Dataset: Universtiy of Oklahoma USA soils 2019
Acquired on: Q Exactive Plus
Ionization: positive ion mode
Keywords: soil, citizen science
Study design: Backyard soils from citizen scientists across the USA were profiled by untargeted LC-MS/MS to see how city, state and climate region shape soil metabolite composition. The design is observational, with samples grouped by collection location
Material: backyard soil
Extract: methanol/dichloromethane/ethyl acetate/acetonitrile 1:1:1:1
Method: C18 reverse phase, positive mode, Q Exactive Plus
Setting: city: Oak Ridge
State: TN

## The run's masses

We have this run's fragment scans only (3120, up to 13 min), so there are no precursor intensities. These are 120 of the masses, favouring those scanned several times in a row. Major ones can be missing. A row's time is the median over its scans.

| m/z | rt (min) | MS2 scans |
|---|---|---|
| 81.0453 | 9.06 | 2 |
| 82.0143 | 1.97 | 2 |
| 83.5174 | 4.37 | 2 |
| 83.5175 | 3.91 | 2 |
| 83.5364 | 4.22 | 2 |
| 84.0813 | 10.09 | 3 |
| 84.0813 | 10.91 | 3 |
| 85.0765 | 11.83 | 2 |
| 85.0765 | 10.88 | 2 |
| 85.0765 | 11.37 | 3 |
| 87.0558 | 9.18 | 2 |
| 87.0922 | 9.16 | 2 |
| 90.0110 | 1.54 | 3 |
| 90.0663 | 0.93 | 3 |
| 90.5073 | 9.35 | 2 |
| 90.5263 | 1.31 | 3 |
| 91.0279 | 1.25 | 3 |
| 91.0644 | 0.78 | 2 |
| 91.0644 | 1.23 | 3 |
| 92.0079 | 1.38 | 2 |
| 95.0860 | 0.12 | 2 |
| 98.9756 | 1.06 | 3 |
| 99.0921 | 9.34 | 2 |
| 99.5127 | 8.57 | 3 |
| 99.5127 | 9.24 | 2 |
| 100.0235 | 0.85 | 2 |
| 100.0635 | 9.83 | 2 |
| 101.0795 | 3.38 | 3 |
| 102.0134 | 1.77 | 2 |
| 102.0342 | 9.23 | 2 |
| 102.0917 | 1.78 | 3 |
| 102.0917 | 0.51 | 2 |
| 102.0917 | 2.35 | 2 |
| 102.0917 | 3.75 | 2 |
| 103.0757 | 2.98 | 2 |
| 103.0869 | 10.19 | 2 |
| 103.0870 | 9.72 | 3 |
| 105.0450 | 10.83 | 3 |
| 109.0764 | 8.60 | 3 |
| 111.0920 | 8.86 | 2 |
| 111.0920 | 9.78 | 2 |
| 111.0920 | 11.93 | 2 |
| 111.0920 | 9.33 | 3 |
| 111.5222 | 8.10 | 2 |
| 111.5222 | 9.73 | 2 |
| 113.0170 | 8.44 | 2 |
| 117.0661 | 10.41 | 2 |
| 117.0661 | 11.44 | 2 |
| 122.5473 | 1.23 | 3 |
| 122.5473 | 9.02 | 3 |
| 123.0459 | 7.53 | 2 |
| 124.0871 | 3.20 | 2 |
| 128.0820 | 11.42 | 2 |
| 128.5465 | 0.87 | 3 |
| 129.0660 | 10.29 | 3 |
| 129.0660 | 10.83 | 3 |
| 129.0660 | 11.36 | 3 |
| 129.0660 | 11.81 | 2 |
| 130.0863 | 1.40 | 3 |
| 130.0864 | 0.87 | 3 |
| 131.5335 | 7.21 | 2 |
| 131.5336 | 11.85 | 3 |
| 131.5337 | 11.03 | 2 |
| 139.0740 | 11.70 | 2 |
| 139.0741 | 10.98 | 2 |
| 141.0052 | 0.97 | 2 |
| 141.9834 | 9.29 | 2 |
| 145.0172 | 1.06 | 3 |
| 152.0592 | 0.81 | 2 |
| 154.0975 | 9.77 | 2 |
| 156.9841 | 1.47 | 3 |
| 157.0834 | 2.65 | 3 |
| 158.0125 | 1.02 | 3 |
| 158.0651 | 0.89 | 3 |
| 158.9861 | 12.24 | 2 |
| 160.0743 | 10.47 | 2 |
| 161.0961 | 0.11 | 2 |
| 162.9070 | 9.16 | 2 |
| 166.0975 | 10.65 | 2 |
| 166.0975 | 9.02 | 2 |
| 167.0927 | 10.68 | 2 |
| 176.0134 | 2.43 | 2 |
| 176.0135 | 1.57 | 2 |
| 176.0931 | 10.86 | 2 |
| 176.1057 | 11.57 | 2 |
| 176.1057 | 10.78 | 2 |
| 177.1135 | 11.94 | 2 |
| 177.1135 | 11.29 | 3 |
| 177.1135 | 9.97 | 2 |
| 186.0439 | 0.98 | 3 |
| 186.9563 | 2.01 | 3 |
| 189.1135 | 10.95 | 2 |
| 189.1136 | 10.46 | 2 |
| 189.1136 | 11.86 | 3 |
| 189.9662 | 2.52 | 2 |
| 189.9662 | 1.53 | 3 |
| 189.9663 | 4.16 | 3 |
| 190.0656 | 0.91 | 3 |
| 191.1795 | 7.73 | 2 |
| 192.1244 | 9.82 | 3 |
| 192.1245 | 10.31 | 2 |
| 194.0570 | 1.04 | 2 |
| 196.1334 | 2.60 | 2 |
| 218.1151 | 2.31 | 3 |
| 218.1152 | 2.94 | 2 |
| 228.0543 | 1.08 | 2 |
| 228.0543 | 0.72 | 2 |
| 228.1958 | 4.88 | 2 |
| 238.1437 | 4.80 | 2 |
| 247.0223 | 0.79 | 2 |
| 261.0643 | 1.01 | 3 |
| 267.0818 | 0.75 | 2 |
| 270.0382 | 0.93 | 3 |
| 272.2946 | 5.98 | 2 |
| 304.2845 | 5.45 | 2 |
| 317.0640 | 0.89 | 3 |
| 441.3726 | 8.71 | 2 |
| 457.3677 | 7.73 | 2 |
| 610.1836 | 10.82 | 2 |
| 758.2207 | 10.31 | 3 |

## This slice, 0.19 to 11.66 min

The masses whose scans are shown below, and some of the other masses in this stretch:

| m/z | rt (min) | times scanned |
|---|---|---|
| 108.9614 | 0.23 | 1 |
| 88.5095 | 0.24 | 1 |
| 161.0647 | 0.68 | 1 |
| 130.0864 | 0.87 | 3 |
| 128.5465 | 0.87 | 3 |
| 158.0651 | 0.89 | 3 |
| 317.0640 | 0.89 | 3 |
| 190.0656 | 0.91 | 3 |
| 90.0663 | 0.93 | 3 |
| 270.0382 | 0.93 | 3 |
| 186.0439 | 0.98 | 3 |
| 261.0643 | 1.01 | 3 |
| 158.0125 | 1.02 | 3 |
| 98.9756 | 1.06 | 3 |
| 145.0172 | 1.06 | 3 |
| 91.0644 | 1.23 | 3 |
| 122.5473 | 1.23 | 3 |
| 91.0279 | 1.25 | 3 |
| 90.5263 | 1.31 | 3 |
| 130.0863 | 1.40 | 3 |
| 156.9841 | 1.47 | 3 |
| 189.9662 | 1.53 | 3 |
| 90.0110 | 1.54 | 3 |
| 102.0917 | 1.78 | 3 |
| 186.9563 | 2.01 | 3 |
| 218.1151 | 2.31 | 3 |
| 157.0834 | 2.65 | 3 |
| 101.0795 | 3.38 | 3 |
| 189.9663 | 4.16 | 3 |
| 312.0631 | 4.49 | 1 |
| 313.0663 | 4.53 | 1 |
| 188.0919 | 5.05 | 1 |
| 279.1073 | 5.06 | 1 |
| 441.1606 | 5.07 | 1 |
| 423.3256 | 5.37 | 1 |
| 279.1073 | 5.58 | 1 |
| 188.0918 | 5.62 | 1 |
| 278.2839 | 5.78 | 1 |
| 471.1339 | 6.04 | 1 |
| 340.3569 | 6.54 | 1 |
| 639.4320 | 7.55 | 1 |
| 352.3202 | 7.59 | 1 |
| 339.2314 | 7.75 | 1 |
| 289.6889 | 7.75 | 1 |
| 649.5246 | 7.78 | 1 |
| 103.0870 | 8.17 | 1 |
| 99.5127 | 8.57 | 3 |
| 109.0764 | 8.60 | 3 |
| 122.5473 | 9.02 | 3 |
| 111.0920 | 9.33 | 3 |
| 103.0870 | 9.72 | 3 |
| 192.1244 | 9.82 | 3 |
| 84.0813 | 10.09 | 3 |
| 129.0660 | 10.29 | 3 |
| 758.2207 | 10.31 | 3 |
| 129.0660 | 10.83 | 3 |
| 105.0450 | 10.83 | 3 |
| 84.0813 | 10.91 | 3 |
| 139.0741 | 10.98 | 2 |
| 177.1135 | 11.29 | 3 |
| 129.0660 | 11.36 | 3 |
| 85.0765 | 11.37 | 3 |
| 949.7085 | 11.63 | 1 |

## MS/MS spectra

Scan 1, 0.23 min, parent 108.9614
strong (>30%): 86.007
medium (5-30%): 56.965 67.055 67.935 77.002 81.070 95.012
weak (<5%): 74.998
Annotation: No formula scored well. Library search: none.

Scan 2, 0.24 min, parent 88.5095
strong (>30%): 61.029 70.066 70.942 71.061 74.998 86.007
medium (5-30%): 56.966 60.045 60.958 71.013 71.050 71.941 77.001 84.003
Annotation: No formula scored well. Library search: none.

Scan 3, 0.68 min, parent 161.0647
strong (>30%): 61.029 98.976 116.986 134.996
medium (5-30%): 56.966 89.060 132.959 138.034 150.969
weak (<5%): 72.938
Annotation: By mass alone: 89.060 C4H9O2+, 61.029 C2H5O2+. No formula scored well. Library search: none.

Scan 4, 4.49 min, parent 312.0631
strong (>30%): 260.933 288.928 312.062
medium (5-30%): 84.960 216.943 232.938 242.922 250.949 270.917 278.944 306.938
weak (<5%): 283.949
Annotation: Likely inorganic or metal-containing ion. Estimated probability 0.80.

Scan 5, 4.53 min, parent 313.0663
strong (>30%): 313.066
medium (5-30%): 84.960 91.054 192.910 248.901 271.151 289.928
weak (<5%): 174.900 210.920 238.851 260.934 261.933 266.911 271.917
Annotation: Likely inorganic or metal-containing ion. Estimated probability 0.80.

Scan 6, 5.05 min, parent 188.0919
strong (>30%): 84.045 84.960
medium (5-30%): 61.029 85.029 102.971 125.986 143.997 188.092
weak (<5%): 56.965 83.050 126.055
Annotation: The ion is C8H14NO4+. Estimated probability 1.00.
Candidates for C8H15NO5 [M+H-H2O]+, with the chance of each:
  0.25 2-(Acetylamino)-2,6-Dideoxy-Alpha-Galactopyranose, CC(=O)NC1C(O)OC(C)C(O)C1O
  0.05 N-(3,4,5-trihydroxy-6-methyloxan-2-yl)acetamide, CC(=O)NC1OC(C)C(O)C(O)C1O
  0.70 not listed
Assigned peaks:
  61.029 C2H5O2+
  83.050 C5H7O+
  84.045 C4H6NO+
  85.029 C4H5O2+
  126.055 C6H8NO2+ (loss of C2H6O2)
  188.092 precursor

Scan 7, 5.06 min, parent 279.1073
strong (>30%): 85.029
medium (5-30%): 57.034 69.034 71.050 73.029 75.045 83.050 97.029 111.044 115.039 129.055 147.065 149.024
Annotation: The ion is C11H19O8+. Estimated probability 0.99. Class: Organooxygen compounds.
Assigned peaks:
  57.034 C3H5O+
  69.034 C4H5O+
  71.050 C4H7O+
  73.029 C3H5O2+
  75.045 C3H7O2+
  83.050 C5H7O+
  85.029 C4H5O2+
  97.029 C5H5O2+
  111.044 C6H7O2+
  115.039 C5H7O3+
  129.055 C6H9O3+
  147.065 C6H11O4+
  149.024 C8H5O3+

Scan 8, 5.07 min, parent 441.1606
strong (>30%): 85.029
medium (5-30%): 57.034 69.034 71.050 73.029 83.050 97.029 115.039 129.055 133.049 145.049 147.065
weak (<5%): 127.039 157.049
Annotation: The ion is C17H29O13+. Estimated probability 0.98.
Assigned peaks:
  57.034 C3H5O+
  69.034 C4H5O+
  71.050 C4H7O+
  73.029 C3H5O2+
  83.050 C5H7O+
  85.029 C4H5O2+
  97.029 C5H5O2+
  115.039 C5H7O3+
  127.039 C6H7O3+
  129.055 C6H9O3+
  133.049 C5H9O4+
  145.049 C6H9O4+
  147.065 C6H11O4+
  157.049 C7H9O4+

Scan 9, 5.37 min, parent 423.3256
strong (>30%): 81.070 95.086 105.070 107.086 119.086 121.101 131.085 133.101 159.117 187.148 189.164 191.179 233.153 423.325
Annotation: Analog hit: Ursolic acid | CC1CCC2(C(=O)O)CCC3(C)C(=CCC4C5(C)CCC(O)C(C)(C)C5CCC43C)C2C1C | [M+H-H2O]+ | delta -16.0313 | -CH4. Ion formula C29H43O2+. The scaffold is a hypothesis.
Assigned peaks:
  81.070 C6H9+
  95.086 C7H11+
  105.070 C8H9+
  107.086 C8H11+
  119.086 C9H11+
  121.101 C9H13+
  131.085 C10H11+
  133.101 C10H13+
  159.117 C12H15+
  187.148 C14H19+
  189.164 C14H21+
  191.179 C14H23+
  423.325 precursor

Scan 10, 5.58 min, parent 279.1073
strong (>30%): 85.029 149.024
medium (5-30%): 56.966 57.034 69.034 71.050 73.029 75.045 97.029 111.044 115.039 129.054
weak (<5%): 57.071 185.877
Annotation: The ion is C11H19O8+. Estimated probability 0.99.
Assigned peaks:
  57.034 C3H5O+
  57.071 C4H9+
  69.034 C4H5O+
  71.050 C4H7O+
  73.029 C3H5O2+
  75.045 C3H7O2+
  85.029 C4H5O2+
  97.029 C5H5O2+
  111.044 C6H7O2+
  115.039 C5H7O3+
  129.054 C6H9O3+
  149.024 C8H5O3+

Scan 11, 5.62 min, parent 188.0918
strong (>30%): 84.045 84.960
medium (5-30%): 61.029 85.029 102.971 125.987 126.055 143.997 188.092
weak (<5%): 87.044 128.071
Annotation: The ion is C8H14NO4+. Estimated probability 1.00.
Candidates for C8H15NO5 [M+H-H2O]+, with the chance of each:
  0.24 2-(Acetylamino)-2,6-Dideoxy-Alpha-Galactopyranose, CC(=O)NC1C(O)OC(C)C(O)C1O
  0.05 N-(3,4,5-trihydroxy-6-methyloxan-2-yl)acetamide, CC(=O)NC1OC(C)C(O)C(O)C1O
  0.71 not listed
Assigned peaks:
  61.029 C2H5O2+
  84.045 C4H6NO+
  85.029 C4H5O2+
  87.044 C4H7O2+
  126.055 C6H8NO2+ (loss of C2H6O2)
  128.071 C6H10NO2+ (loss of C2H4O2)
  188.092 precursor

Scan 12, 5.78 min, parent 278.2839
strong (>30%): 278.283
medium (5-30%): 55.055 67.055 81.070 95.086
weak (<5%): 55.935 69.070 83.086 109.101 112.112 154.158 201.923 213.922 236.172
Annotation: The ion is C19H36N+. Estimated probability 0.99.
Assigned peaks:
  55.055 C4H7+
  67.055 C5H7+
  69.070 C5H9+
  81.070 C6H9+
  83.086 C6H11+
  95.086 C7H11+
  109.101 C8H13+
  112.112 C7H14N+
  278.283 precursor

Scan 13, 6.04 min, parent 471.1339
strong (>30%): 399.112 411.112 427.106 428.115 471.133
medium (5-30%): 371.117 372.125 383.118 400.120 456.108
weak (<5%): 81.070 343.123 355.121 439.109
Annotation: Losses from the precursor: CH4O to 439.109. By mass alone: 81.070 C6H9+. Tentative formulas, best first: C16H24N4NaO11+, score 0.15. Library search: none.

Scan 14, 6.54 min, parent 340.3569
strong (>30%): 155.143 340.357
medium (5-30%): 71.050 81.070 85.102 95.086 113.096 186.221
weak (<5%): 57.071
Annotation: The ion is C22H46NO+. Estimated probability 0.99.
Assigned peaks:
  57.071 C4H9+
  71.050 C4H7O+
  81.070 C6H9+
  85.102 C6H13+
  95.086 C7H11+
  113.096 C7H13O+
  155.143 C10H19O+
  186.221 C12H28N+
  340.357 precursor

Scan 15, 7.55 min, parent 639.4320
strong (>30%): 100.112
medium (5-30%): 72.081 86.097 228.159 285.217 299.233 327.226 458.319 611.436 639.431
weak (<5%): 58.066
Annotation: Likely formula C33H58N4O8 ([M+H]+, ion C33H59N4O8+). Estimated probability 0.98.
Assigned peaks:
  58.066 C3H8N+
  72.081 C4H10N+
  86.097 C5H12N+
  100.112 C6H14N+
  228.159 C12H22NO3+
  285.217 C15H29N2O3+
  299.233 C16H31N2O3+
  639.431 precursor

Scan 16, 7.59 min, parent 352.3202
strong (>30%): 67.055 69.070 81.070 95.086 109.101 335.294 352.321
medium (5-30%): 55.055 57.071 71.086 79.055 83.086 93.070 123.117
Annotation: The ion is C22H42NO2+. Estimated probability 0.99.
Assigned peaks:
  55.055 C4H7+
  57.071 C4H9+
  67.055 C5H7+
  69.070 C5H9+
  71.086 C5H11+
  79.055 C6H7+
  81.070 C6H9+
  83.086 C6H11+
  93.070 C7H9+
  95.086 C7H11+
  109.101 C8H13+
  123.117 C9H15+
  335.294 C22H39O2+ (loss of NH3)
  352.321 precursor

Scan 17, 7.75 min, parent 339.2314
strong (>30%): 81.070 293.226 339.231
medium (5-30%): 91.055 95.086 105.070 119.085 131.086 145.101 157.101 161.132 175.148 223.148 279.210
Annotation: Tentative composition C23H31O2+. Estimated probability 0.69.
Assigned peaks:
  81.070 C6H9+
  91.055 C7H7+
  95.086 C7H11+
  105.070 C8H9+
  119.085 C9H11+
  131.086 C10H11+
  145.101 C11H13+
  157.101 C12H13+
  161.132 C12H17+
  175.148 C13H19+
  223.148 C17H19+
  279.210 C21H27+ (loss of C2H4O2)
  293.226 C22H29+ (loss of CH2O2)
  339.231 precursor

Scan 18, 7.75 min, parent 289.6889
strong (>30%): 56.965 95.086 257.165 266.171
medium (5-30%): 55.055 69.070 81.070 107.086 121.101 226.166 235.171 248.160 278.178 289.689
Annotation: By mass alone: 81.070 C6H9+, 69.070 C5H9+. No formula scored well. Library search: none.

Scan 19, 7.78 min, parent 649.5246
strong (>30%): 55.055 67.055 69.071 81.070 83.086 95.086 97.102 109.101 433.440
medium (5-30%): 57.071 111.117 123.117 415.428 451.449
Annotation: Likely formula C36H72O9 ([M+H]+, ion C36H73O9+). Estimated probability 0.94. Class: Fatty Acyls.
Candidates for C36H72O9 [M+H]+, with the chance of each:
  0.48 1-(O-glucopyranosyl)-(1,3R,27S,29R)-triacontanetetrol, CC(O)CC(O)CCCCCCCCCCCCCCCCCCCCCCCC(O)CCOC1OC(CO)C(O)C(O)C1O
  0.52 not listed
Assigned peaks:
  55.055 C4H7+
  57.071 C4H9+
  67.055 C5H7+
  69.071 C5H9+
  81.070 C6H9+
  83.086 C6H11+
  95.086 C7H11+
  97.102 C7H13+
  109.101 C8H13+
  111.117 C8H15+
  123.117 C9H15+

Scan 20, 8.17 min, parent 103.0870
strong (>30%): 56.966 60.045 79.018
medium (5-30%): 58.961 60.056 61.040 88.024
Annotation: Tentative composition C4H11N2O+. This scan alone may not settle the call. Much of the strong signal is not assigned to this ion.

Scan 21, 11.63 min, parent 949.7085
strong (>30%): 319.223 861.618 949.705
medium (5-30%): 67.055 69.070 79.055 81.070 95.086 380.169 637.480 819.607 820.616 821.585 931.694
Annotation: By mass alone: 95.086 C7H11+, 81.070 C6H9+, 79.055 C6H7+, 69.070 C5H9+, 67.055 C5H7+. No formula scored well. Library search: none.

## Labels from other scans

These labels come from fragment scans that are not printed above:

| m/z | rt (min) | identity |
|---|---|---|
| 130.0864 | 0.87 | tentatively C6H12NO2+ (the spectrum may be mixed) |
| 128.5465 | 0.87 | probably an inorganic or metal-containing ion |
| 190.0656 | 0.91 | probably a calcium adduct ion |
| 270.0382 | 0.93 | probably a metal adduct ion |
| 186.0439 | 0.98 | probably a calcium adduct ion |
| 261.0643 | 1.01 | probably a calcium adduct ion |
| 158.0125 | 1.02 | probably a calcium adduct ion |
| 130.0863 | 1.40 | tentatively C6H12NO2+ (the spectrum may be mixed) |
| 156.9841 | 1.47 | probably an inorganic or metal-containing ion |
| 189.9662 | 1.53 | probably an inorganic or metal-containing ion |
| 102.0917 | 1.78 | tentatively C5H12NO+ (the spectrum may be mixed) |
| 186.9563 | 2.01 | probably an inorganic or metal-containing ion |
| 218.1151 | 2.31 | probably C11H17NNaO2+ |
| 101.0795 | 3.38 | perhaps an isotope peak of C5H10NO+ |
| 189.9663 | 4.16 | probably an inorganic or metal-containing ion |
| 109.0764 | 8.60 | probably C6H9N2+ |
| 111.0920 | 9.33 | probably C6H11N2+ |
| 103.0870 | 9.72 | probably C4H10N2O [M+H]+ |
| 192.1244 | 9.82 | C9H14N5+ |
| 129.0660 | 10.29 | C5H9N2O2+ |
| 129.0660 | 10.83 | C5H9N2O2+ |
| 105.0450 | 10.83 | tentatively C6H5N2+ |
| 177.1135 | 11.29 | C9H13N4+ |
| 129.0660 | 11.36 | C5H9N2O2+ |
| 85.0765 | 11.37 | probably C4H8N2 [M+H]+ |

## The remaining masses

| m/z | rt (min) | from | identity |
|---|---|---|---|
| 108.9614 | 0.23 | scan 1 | unlabelled |
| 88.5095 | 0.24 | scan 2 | unlabelled |
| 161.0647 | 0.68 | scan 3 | unlabelled |
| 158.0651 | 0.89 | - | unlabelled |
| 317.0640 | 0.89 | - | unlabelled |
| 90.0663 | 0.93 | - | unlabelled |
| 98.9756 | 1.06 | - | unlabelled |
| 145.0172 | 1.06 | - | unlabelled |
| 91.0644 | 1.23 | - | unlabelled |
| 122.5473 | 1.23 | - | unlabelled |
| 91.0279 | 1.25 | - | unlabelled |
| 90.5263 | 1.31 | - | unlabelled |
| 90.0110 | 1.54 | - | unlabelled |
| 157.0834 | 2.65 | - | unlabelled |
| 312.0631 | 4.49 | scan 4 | probably an inorganic or metal-containing ion |
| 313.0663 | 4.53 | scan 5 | probably an inorganic or metal-containing ion |
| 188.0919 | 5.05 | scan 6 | C8H14NO4+ |
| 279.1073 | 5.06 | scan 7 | C11H19O8+ |
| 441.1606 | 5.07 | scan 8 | C17H29O13+ |
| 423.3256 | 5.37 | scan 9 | C29H43O2+ |
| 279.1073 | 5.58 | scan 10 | C11H19O8+ |
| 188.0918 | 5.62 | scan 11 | C8H14NO4+ |
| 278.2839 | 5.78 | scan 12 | C19H36N+ |
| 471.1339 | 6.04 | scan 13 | unlabelled |
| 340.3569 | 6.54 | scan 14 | C22H46NO+ |
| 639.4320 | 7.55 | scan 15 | probably C33H58N4O8 [M+H]+ |
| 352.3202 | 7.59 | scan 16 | C22H42NO2+ |
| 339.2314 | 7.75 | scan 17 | tentatively C23H31O2+ |
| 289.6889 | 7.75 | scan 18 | unlabelled |
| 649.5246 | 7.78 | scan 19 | probably C36H72O9 [M+H]+ |
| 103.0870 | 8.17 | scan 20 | tentatively C4H11N2O+ (the spectrum may be mixed) |
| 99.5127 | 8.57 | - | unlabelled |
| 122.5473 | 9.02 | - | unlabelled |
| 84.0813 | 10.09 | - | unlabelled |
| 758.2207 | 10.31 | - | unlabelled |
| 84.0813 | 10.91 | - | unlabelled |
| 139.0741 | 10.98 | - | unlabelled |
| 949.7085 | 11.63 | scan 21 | unlabelled |